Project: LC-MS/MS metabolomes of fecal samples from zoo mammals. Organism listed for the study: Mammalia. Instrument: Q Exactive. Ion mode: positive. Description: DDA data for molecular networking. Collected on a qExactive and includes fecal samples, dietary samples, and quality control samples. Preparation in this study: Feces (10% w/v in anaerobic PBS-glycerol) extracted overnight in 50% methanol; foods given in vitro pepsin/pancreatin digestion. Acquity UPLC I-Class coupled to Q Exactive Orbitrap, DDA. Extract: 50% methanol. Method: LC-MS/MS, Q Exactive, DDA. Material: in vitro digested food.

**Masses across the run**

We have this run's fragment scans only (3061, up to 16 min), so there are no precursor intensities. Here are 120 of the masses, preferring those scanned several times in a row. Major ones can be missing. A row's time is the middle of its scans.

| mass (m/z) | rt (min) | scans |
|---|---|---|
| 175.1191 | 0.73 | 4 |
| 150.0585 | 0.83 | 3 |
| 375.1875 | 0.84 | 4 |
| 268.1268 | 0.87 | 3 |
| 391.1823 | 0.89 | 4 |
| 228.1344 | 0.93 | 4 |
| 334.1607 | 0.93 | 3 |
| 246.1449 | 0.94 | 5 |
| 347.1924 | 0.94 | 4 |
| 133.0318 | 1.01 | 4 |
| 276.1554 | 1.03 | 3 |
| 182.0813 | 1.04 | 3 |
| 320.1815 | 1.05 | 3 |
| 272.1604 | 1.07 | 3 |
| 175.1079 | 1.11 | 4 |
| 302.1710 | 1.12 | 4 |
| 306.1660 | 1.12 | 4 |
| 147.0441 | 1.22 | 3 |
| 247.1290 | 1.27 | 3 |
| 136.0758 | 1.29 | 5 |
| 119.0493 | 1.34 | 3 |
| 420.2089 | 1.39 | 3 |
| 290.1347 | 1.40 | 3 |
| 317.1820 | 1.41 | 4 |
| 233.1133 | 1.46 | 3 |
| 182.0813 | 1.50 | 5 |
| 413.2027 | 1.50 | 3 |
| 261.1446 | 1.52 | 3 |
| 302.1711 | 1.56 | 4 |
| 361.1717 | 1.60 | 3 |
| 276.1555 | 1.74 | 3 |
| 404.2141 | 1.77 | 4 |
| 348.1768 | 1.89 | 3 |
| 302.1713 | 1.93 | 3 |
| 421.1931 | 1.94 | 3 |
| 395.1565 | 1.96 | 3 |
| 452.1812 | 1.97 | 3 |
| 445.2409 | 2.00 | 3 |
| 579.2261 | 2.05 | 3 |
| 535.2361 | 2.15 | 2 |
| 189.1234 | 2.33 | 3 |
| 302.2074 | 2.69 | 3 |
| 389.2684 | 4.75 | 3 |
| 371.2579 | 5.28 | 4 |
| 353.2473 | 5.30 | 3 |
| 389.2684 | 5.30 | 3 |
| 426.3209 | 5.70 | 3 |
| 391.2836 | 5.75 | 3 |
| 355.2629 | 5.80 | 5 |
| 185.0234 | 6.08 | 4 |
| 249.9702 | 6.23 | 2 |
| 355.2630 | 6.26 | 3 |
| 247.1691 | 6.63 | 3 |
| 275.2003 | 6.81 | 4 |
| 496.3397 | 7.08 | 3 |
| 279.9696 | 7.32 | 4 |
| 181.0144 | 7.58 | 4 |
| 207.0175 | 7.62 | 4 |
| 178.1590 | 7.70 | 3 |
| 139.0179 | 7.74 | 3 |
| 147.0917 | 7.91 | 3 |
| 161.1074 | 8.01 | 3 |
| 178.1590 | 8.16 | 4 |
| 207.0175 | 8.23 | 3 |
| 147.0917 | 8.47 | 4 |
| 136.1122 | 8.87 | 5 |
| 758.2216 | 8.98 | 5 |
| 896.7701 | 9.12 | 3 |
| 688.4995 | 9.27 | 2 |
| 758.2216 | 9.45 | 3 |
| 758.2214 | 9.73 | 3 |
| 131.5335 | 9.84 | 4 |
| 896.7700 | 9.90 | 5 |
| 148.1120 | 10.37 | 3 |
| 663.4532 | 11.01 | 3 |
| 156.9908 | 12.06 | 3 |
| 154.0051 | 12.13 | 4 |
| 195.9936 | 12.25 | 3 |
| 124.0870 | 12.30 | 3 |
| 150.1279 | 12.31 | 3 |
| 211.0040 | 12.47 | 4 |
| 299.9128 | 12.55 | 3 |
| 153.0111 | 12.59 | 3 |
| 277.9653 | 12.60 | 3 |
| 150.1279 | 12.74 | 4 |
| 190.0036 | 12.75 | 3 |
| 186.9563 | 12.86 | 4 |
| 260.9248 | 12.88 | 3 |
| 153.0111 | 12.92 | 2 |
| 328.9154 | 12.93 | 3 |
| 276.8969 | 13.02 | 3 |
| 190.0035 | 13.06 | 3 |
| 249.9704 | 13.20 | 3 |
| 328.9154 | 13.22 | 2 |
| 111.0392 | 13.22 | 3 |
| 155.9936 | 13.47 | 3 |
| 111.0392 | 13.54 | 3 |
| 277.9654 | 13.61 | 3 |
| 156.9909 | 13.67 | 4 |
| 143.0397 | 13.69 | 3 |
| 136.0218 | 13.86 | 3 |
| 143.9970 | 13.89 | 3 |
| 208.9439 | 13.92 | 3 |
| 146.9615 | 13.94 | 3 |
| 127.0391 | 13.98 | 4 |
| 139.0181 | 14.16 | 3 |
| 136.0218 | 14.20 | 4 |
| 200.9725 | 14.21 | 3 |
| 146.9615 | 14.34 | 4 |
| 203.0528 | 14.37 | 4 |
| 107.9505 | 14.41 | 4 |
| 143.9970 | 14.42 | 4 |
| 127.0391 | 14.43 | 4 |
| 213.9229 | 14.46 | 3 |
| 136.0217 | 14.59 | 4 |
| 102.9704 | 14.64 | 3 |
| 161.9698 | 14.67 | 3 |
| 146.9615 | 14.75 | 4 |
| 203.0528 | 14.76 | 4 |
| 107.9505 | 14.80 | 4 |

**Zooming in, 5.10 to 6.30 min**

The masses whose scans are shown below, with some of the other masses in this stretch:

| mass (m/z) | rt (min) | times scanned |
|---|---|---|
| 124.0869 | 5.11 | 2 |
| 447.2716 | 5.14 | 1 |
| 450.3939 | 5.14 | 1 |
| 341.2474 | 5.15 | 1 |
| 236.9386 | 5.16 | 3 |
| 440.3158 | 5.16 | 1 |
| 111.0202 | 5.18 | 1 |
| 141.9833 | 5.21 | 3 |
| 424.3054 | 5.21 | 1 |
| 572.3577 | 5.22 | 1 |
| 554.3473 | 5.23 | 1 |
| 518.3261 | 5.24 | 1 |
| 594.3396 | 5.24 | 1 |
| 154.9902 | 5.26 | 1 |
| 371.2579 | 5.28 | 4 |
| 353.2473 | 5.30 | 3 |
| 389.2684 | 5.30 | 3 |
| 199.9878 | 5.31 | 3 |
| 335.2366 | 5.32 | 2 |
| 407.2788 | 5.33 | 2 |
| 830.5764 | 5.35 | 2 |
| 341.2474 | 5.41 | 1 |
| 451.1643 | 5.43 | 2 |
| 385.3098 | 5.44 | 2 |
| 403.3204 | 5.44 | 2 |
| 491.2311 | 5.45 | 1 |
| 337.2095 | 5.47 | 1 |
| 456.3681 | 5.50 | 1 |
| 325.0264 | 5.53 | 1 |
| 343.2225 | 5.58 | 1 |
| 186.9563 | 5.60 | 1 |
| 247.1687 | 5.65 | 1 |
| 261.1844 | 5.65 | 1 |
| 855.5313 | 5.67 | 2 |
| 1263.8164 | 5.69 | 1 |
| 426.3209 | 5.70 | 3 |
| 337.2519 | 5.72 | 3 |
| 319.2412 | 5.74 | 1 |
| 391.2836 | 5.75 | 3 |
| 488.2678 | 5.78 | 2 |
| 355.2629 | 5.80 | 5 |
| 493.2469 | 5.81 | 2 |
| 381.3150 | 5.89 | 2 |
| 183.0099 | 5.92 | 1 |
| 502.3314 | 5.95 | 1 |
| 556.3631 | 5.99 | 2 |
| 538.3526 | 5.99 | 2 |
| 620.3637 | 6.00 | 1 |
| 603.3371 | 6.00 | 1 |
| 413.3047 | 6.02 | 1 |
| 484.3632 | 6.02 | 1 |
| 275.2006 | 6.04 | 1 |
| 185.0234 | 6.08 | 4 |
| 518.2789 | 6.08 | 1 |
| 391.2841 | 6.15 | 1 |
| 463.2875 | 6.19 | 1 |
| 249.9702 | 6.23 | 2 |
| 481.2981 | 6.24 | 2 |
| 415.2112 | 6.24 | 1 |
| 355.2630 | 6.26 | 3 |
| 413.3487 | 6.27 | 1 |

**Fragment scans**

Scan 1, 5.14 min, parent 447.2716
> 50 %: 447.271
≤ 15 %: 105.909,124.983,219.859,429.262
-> Composition C24H40NaO6+; not identified further.
Fragment ions: 429.262 = C24H38NaO5+ loss of H2O; 447.271 = precursor

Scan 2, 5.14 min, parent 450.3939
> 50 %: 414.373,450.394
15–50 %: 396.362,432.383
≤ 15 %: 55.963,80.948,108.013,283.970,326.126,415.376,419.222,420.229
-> Likely formula C28H51NO3 ([M+H]+, ion C28H52NO3+). Likely class: Steroids and steroid derivatives.
Fragment ions: 396.362 = C28H46N+ loss of 3 H2O; 414.373 = C28H48NO+ loss of 2 H2O; 432.383 = C28H50NO2+ loss of H2O; 450.394 = precursor

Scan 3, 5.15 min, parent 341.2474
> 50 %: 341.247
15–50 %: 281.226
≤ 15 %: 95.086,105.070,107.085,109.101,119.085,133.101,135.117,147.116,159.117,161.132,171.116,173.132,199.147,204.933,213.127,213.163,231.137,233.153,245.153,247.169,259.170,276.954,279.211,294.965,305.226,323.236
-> Likely formula C23H36O4 ([M+H-2H2O]+, ion C23H33O2+).
Fragment ions: 95.086 = C7H11+; 105.070 = C8H9+; 107.085 = C8H11+; 109.101 = C8H13+; 119.085 = C9H11+; 133.101 = C10H13+; 135.117 = C10H15+; 147.116 = C11H15+; 159.117 = C12H15+; 161.132 = C12H17+; 171.116 = C13H15+; 173.132 = C13H17+; 199.147 = C15H19+; 213.127 = C15H17O+; 213.163 = C16H21+; 231.137 = C15H19O2+; 233.153 = C15H21O2+; 245.153 = C16H21O2+ loss of C7H12; 247.169 = C16H23O2+ loss of C7H10; 259.170 = C17H23O2+ loss of C6H10; 279.211 = C21H27+ loss of C2H6O2; 281.226 = C21H29+ loss of C2H4O2; 305.226 = C23H29+ loss of 2 H2O; 323.236 = C23H31O+ loss of H2O; 341.247 = precursor
Possible structures for C23H36O4 [M+H-2H2O]+ (probability): CC(CC(=O)O)C1CCC2C3C=CC4CC(O)CCC4(C)C3CC(O)C12C (8%); CC(CC(=O)O)C1C=CC2C3C(O)CC4CC(O)CCC4(C)C3CCC12C (in silico) (3%); other (89%)

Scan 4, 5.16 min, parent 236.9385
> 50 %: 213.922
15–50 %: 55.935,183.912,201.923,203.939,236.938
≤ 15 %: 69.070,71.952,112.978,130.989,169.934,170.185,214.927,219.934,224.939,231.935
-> Likely inorganic or metal-containing ion.

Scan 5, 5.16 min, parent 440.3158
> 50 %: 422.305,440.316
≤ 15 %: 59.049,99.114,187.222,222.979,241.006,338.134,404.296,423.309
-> Composition C28H42NO3+; not identified further.
Fragment ions: 422.305 = C28H40NO2+ loss of H2O; 440.316 = precursor

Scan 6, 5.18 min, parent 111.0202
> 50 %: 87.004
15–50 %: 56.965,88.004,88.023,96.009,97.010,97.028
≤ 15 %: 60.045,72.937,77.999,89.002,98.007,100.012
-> Formula: undetermined. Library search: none.

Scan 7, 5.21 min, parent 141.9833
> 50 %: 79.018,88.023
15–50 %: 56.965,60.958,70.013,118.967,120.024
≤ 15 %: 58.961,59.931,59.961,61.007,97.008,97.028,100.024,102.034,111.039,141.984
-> Fragments with one fitting formula: 79.018 C5H3O+. Formula: undetermined. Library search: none.

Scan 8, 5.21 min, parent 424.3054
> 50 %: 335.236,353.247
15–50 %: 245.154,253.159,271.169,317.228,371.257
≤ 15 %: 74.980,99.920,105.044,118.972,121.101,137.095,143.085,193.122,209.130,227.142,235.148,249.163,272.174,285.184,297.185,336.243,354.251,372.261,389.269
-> Tentatively 7-Ketodeoxycholic acid, CC(CCC(=O)O)C1CCC2C3C(=O)CC4CC(O)CCC4(C)C3CC(O)C12C (C24H38O5, [M+NH4]+).
Fragment ions: 335.236 = C24H31O+; 353.247 = C24H33O2+; 371.257 = C24H35O3+ loss of 2 H2O + NH3; 389.269 = C24H37O4+ loss of H2O + NH3
Possible structures for C24H38O5 [M+NH4]+ (probability): 7-Ketodeoxycholic acid, CC(CCC(=O)O)C1CCC2C3C(=O)CC4CC(O)CCC4(C)C3CC(O)C12C (65%); other (35%)

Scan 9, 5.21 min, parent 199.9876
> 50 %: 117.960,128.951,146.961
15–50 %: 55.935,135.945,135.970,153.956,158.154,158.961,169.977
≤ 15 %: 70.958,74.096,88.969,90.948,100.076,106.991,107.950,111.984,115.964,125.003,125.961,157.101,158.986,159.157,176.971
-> Likely inorganic or metal-containing ion.

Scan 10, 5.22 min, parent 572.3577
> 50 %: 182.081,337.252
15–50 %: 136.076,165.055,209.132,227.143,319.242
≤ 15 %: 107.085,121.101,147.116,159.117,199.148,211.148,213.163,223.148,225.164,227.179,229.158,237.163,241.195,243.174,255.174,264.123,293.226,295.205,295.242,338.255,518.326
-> Tyr-CA, C33H49NO7, [M+H]+, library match (level 2). SMILES CC(CCC(=O)NC(Cc1ccc(O)cc1)C(=O)O)C1CCC2C3C(O)CC4CC(O)CCC4(C)C3CC(O)C12C.
Fragment ions: 107.085 = C8H11+; 136.076 = C8H10NO+ tyrosine immonium; 147.116 = C11H15+; 159.117 = C12H15+; 165.055 = C9H9O3+ (*C(Cc1ccc(O)cc1)C(=O)O); 182.081 = C9H12NO3+ (*NC(Cc1ccc(O)cc1)C(=O)O); 199.148 = C15H19+; 209.132 = C16H17+; 211.148 = C16H19+; 213.163 = C16H21+; 223.148 = C17H19+; 225.164 = C17H21+; 227.143 = C16H19O+; 227.179 = C17H23+; 229.158 = C16H21O+; 237.163 = C18H21+; 241.195 = C18H25+; 243.174 = C17H23O+; 255.174 = C18H23O+; 264.123 = C14H18NO4+ (*C(C)CCC(=O)NC(Cc1ccc(O)cc1)C(=O)O); 293.226 = C22H29+; 295.205 = C21H27O+; 295.242 = C22H31+; 319.242 = C24H31+; 337.252 = C24H33O+; 518.326 = C33H44NO4+ loss of 3 H2O

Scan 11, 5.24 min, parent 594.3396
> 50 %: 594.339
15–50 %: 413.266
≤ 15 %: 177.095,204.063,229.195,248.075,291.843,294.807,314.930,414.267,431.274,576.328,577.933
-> Appears at about the same time as scan 10, and together they fit one molecule, C33H49NO7, as [M+H]+ there and [M+Na]+ here. [M+Na]+ of C33H49NO7; probably Tyr-CA, CC(CCC(=O)NC(Cc1ccc(O)cc1)C(=O)O)C1CCC2C3C(O)CC4CC(O)CCC4(C)C3CC(O)C12C or a near isomer. Likely class: Steroids and steroid derivatives.
Fragment ions: 204.063 = C9H11NNaO3+; 413.266 = C24H38NaO4+; 576.328 = C33H47NNaO6+ loss of H2O; 594.339 = precursor
Possible structures for C33H49NO7 [M+Na]+ (probability): Tyr-CA, CC(CCC(=O)NC(Cc1ccc(O)cc1)C(=O)O)C1CCC2C3C(O)CC4CC(O)CCC4(C)C3CC(O)C12C (10%); other (90%)

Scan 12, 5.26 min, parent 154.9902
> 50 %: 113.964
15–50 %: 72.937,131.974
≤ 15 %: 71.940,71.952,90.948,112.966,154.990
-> Likely inorganic or metal-containing ion.

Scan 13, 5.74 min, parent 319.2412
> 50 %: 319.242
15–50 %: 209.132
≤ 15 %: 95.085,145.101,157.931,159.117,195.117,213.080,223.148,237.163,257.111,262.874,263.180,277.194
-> Best ion formula, uncertain: C24H31+.
Fragment ions: 159.117 = C12H15+; 209.132 = C16H17+; 223.148 = C17H19+ loss of C7H12; 237.163 = C18H21+ loss of C6H10; 263.180 = C20H23+ loss of C4H8; 319.242 = precursor

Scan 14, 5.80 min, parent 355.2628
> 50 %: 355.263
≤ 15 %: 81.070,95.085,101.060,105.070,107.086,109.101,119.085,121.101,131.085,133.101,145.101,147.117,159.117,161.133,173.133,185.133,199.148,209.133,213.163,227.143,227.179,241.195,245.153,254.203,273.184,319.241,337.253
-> Composition C24H35O2+; not identified further.
Fragment ions: 81.070 = C6H9+; 95.085 = C7H11+; 101.060 = C5H9O2+; 105.070 = C8H9+; 107.086 = C8H11+; 109.101 = C8H13+; 119.085 = C9H11+; 121.101 = C9H13+; 131.085 = C10H11+; 133.101 = C10H13+; 145.101 = C11H13+; 147.117 = C11H15+; 159.117 = C12H15+; 161.133 = C12H17+; 173.133 = C13H17+; 185.133 = C14H17+; 199.148 = C15H19+; 209.133 = C16H17+; 213.163 = C16H21+; 227.143 = C16H19O+; 227.179 = C17H23+; 241.195 = C18H25+; 245.153 = C16H21O2+; 254.203 = C19H26+•; 273.184 = C18H25O2+ loss of C6H10; 319.241 = C24H31+ loss of 2 H2O; 337.253 = C24H33O+ loss of H2O; 355.263 = precursor

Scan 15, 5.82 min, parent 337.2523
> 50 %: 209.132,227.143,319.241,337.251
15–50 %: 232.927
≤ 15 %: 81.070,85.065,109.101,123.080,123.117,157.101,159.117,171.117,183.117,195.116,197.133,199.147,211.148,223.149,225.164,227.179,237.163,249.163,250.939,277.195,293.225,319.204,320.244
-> Best ion formula, uncertain: C24H33O+. May be an in-source fragment.
Fragment ions: 85.065 = C5H9O+; 209.132 = C16H17+; 223.149 = C17H19+; 225.164 = C17H21+; 227.143 = C16H19O+; 237.163 = C18H21+; 293.225 = C22H29+ loss of C2H4O; 319.241 = C24H31+ loss of H2O; 337.251 = precursor

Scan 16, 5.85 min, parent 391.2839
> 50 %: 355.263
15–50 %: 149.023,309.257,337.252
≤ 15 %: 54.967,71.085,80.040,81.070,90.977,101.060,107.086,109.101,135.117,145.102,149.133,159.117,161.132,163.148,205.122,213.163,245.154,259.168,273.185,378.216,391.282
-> Composition C24H39O4+; not identified further. Likely class: Steroids and steroid derivatives.
Fragment ions: 71.085 = C5H11+; 81.070 = C6H9+; 101.060 = C5H9O2+; 107.086 = C8H11+; 109.101 = C8H13+; 135.117 = C10H15+; 149.023 = C8H5O3+; 149.133 = C11H17+; 159.117 = C12H15+; 161.132 = C12H17+; 163.148 = C12H19+; 205.122 = C13H17O2+; 213.163 = C16H21+; 245.154 = C16H21O2+; 273.185 = C18H25O2+; 309.257 = C23H33+; 337.252 = C24H33O+ loss of 3 H2O; 355.263 = C24H35O2+ loss of 2 H2O; 391.282 = precursor

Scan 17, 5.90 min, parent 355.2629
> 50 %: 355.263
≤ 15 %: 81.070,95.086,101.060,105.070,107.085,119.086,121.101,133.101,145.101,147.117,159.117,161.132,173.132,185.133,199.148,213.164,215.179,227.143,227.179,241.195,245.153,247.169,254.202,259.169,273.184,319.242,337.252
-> Composition C24H35O2+; not identified further. Likely class: Steroids and steroid derivatives.
Fragment ions: 81.070 = C6H9+; 95.086 = C7H11+; 101.060 = C5H9O2+; 105.070 = C8H9+; 107.085 = C8H11+; 119.086 = C9H11+; 121.101 = C9H13+; 133.101 = C10H13+; 145.101 = C11H13+; 147.117 = C11H15+; 159.117 = C12H15+; 161.132 = C12H17+; 173.132 = C13H17+; 185.133 = C14H17+; 199.148 = C15H19+; 213.164 = C16H21+; 215.179 = C16H23+; 227.143 = C16H19O+; 227.179 = C17H23+; 241.195 = C18H25+; 245.153 = C16H21O2+; 247.169 = C16H23O2+; 254.202 = C19H26+•; 259.169 = C17H23O2+ loss of C7H12; 273.184 = C18H25O2+ loss of C6H10; 319.242 = C24H31+ loss of 2 H2O; 337.252 = C24H33O+ loss of H2O; 355.263 = precursor

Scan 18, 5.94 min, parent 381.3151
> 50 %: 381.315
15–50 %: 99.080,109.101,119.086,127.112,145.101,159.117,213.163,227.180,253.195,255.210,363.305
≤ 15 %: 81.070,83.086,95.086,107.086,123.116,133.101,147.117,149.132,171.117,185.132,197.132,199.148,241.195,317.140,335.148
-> Composition C27H41O+; not identified further.
Fragment ions: 81.070 = C6H9+; 83.086 = C6H11+; 95.086 = C7H11+; 99.080 = C6H11O+; 107.086 = C8H11+; 109.101 = C8H13+; 119.086 = C9H11+; 123.116 = C9H15+; 127.112 = C8H15O+; 133.101 = C10H13+; 145.101 = C11H13+; 147.117 = C11H15+; 149.132 = C11H17+; 159.117 = C12H15+; 171.117 = C13H15+; 185.132 = C14H17+; 197.132 = C15H17+; 199.148 = C15H19+; 213.163 = C16H21+; 227.180 = C17H23+; 241.195 = C18H25+; 253.195 = C19H25+; 255.210 = C19H27+; 363.305 = C27H39+ loss of H2O; 381.315 = precursor

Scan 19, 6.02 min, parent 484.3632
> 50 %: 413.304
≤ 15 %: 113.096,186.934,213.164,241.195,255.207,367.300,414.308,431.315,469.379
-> Likely formula C27H46O6 ([M+NH4]+, ion C27H50NO6+).
Fragment ions: 413.304 = C27H41O3+; 431.315 = C27H43O4+ loss of 2 H2O + NH3
Possible structures for C27H46O6 [M+NH4]+ (probability): CC(CCC(O)C(C)C(=O)O)C1CCC2C3C(O)CC4CC(O)CCC4(C)C3CC(O)C12C (29%); CC(CCCC(C)(O)C(=O)O)C1CCC2C3C(O)CC4CC(O)CCC4(C)C3CC(O)C12C (9%); CC(CC(O)CC(C)C1CCC2C3C(O)CC4CC(O)CCC4(C)C3CC(O)C12C)C(=O)O (8%); CC(CCCC(C)C1CCC2C3C(O)C(O)C4CC(O)CCC4(C)C3CC(O)C12C)C(=O)O (7%); CC(CCCC(CO)C(=O)O)C1CCC2C3C(O)CC4CC(O)CCC4(C)C3CC(O)C12C (5%); other (42%)

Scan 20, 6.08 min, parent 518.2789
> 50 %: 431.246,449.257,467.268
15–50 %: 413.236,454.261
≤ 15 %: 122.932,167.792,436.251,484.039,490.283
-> Tentative formulas, best first: C25H44NO8S+, score 0.15. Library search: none.

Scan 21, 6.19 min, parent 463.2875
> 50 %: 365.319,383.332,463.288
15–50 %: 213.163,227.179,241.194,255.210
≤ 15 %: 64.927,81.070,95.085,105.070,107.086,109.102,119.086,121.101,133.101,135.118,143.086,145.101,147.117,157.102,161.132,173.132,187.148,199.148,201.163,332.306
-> Likely formula C27H46O6S ([M+H-2H2O]+, ion C27H43O4S+). Likely class: Steroids and steroid derivatives.
Fragment ions: 81.070 = C6H9+; 95.085 = C7H11+; 105.070 = C8H9+; 107.086 = C8H11+; 109.102 = C8H13+; 119.086 = C9H11+; 121.101 = C9H13+; 133.101 = C10H13+; 143.086 = C11H11+; 145.101 = C11H13+; 147.117 = C11H15+; 157.102 = C12H13+; 161.132 = C12H17+; 173.132 = C13H17+; 187.148 = C14H19+; 199.148 = C15H19+; 213.163 = C16H21+; 227.179 = C17H23+; 255.210 = C19H27+; 365.319 = C27H41+ loss of H2O4S; 383.332 = C27H43O+ loss of SO3; 463.288 = precursor

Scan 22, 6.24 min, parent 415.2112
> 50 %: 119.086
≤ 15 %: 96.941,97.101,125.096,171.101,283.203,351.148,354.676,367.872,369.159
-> Best ion formula, uncertain: C24H31O6+.
Fragment ions: 97.101 = C7H13+; 119.086 = C9H11+
Possible structures (probability): Schizandrin, COc1cc2c(c(OC)c1OC)-c1c(cc(OC)c(OC)c1OC)CC(C)(O)C(C)C2 as [M+H-H2O]+ (29%); Dimethyldibenzylidene sorbitol, Cc1ccc(C2OC3COC(c4ccc(C)c(C)c4)OC3C(C(O)CO)O2)cc1C as [M+H]+ (7%); CCc1ccc(C2OC3COC(c4ccc(CC)cc4)OC3C(C(O)CO)O2)cc1 as [M+H]+ (3%); other (61%)

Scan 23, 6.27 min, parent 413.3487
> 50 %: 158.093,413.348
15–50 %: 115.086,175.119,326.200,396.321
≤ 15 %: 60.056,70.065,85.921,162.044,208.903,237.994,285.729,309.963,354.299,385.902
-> [M+H]+ of C22H44N4O3; probably C16:0 N-Acyl Arginine, CCCCCCCCCCCCCCCC(=O)NC(CCCN=C(N)N)C(=O)O or a near isomer.
Fragment ions: 70.065 = C4H8N+; 115.086 = C5H11N2O+; 158.093 = C6H12N3O2+; 175.119 = C6H15N4O2+; 396.321 = C22H42N3O3+ loss of NH3; 413.348 = precursor
Possible structures for C22H44N4O3 [M+H]+ (probability): C16:0 N-Acyl Arginine, CCCCCCCCCCCCCCCC(=O)NC(CCCN=C(N)N)C(=O)O (44%); CCCCCCCCCCCCCCCC(=O)N(CCCC(N)C(=O)O)C(=N)N (5%); other (51%)

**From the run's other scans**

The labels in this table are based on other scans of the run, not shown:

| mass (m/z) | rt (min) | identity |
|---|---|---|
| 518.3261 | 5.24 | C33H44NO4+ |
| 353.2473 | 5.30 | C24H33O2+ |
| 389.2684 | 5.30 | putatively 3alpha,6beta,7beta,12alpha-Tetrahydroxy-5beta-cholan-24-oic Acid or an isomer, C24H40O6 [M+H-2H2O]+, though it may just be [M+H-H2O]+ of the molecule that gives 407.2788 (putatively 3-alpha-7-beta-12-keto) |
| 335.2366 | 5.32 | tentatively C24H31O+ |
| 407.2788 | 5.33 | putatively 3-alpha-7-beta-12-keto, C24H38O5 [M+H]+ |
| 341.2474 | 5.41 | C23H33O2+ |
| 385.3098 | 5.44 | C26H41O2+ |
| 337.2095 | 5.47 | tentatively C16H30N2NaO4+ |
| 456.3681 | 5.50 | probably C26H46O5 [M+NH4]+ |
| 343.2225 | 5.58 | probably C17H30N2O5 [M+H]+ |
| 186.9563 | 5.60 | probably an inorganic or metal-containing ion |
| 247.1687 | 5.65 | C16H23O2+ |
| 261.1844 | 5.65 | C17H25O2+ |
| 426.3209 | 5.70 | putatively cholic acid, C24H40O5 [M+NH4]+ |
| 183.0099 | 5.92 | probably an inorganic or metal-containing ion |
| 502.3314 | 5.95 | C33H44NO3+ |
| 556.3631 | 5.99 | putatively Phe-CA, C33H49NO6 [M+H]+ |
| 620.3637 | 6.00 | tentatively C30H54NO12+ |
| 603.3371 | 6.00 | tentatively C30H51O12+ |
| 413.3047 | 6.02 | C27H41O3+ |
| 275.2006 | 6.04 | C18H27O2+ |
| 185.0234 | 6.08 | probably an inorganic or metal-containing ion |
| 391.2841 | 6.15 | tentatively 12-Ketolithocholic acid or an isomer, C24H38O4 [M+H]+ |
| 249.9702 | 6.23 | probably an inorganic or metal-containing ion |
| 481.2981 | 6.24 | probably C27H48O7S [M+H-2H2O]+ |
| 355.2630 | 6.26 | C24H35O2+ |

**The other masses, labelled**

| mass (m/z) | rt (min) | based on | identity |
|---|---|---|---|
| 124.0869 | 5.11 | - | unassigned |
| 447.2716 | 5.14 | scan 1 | C24H40NaO6+ |
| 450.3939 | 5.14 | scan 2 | probably C28H51NO3 [M+H]+ |
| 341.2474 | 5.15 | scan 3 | probably C23H36O4 [M+H-2H2O]+ |
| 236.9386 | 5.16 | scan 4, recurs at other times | probably an inorganic or metal-containing ion (perhaps background, or a peak's tail) |
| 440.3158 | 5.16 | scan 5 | C28H42NO3+ |
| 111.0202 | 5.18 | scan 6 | unassigned |
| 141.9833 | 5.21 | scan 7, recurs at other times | unassigned (perhaps background, or a peak's tail) |
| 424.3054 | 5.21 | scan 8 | tentatively 7-Ketodeoxycholic acid, C24H38O5 [M+NH4]+ |
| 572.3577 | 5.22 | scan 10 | putatively Tyr-CA, C33H49NO7 [M+H]+ |
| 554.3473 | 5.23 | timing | probably [M+H-H2O]+ of the molecule that gives 572.3577 (putatively Tyr-CA) |
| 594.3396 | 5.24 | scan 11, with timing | probably [M+Na]+ of the molecule that gives 572.3577 (putatively Tyr-CA) |
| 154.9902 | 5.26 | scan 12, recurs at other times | probably an inorganic or metal-containing ion (perhaps background, or a peak's tail) |
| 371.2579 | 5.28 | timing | probably [M+H-2H2O]+ of the molecule that gives 407.2788 (putatively 3-alpha-7-beta-12-keto) |
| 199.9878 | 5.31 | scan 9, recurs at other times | probably an inorganic or metal-containing ion (perhaps background, or a peak's tail) |
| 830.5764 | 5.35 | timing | probably [2M+NH4]+ of the molecule that gives 407.2788 (putatively 3-alpha-7-beta-12-keto) |
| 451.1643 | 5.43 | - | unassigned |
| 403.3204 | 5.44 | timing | probably [M+H-2H2O]+ of the molecule that gives 456.3681 (C26H46O5) |
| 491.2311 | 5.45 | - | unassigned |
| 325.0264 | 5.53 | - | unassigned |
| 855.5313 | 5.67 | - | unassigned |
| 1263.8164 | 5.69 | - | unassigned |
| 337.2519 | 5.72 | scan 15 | tentatively C24H33O+ |
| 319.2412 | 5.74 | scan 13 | tentatively C24H31+ |
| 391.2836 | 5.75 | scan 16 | C24H39O4+ |
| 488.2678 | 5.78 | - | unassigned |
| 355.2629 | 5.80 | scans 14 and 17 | C24H35O2+ |
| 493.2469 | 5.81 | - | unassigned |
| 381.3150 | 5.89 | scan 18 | C27H41O+ |
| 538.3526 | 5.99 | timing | probably [M+H-H2O]+ of the molecule that gives 556.3631 (putatively Phe-CA) |
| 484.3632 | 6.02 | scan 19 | probably C27H46O6 [M+NH4]+ |
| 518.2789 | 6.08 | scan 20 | unassigned |
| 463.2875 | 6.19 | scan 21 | probably C27H46O6S [M+H-2H2O]+ |
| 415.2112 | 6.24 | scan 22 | tentatively C24H31O6+ |
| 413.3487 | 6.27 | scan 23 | likely C16:0 N-Acyl Arginine or an isomer, C22H44N4O3 [M+H]+ |

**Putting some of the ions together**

- At 5.22 min, 3 masses probably come from one molecule, putatively Tyr-CA (C33H49NO7): 572.3577 [M+H]+, 594.3396 [M+Na]+ and 554.3473 [M+H-H2O]+.
- At 5.33 min, 3 masses probably come from one molecule, putatively 3-alpha-7-beta-12-keto (C24H38O5): 407.2788 [M+H]+, 371.2579 [M+H-2H2O]+ and 830.5764 [2M+NH4]+.
- At 5.50 min, 2 masses probably come from one molecule, C26H46O5: 456.3681 [M+NH4]+ and 403.3204 [M+H-2H2O]+.
- At 5.99 min, 2 masses probably come from one molecule, putatively Phe-CA (C33H49NO6): 556.3631 [M+H]+ and 538.3526 [M+H-H2O]+.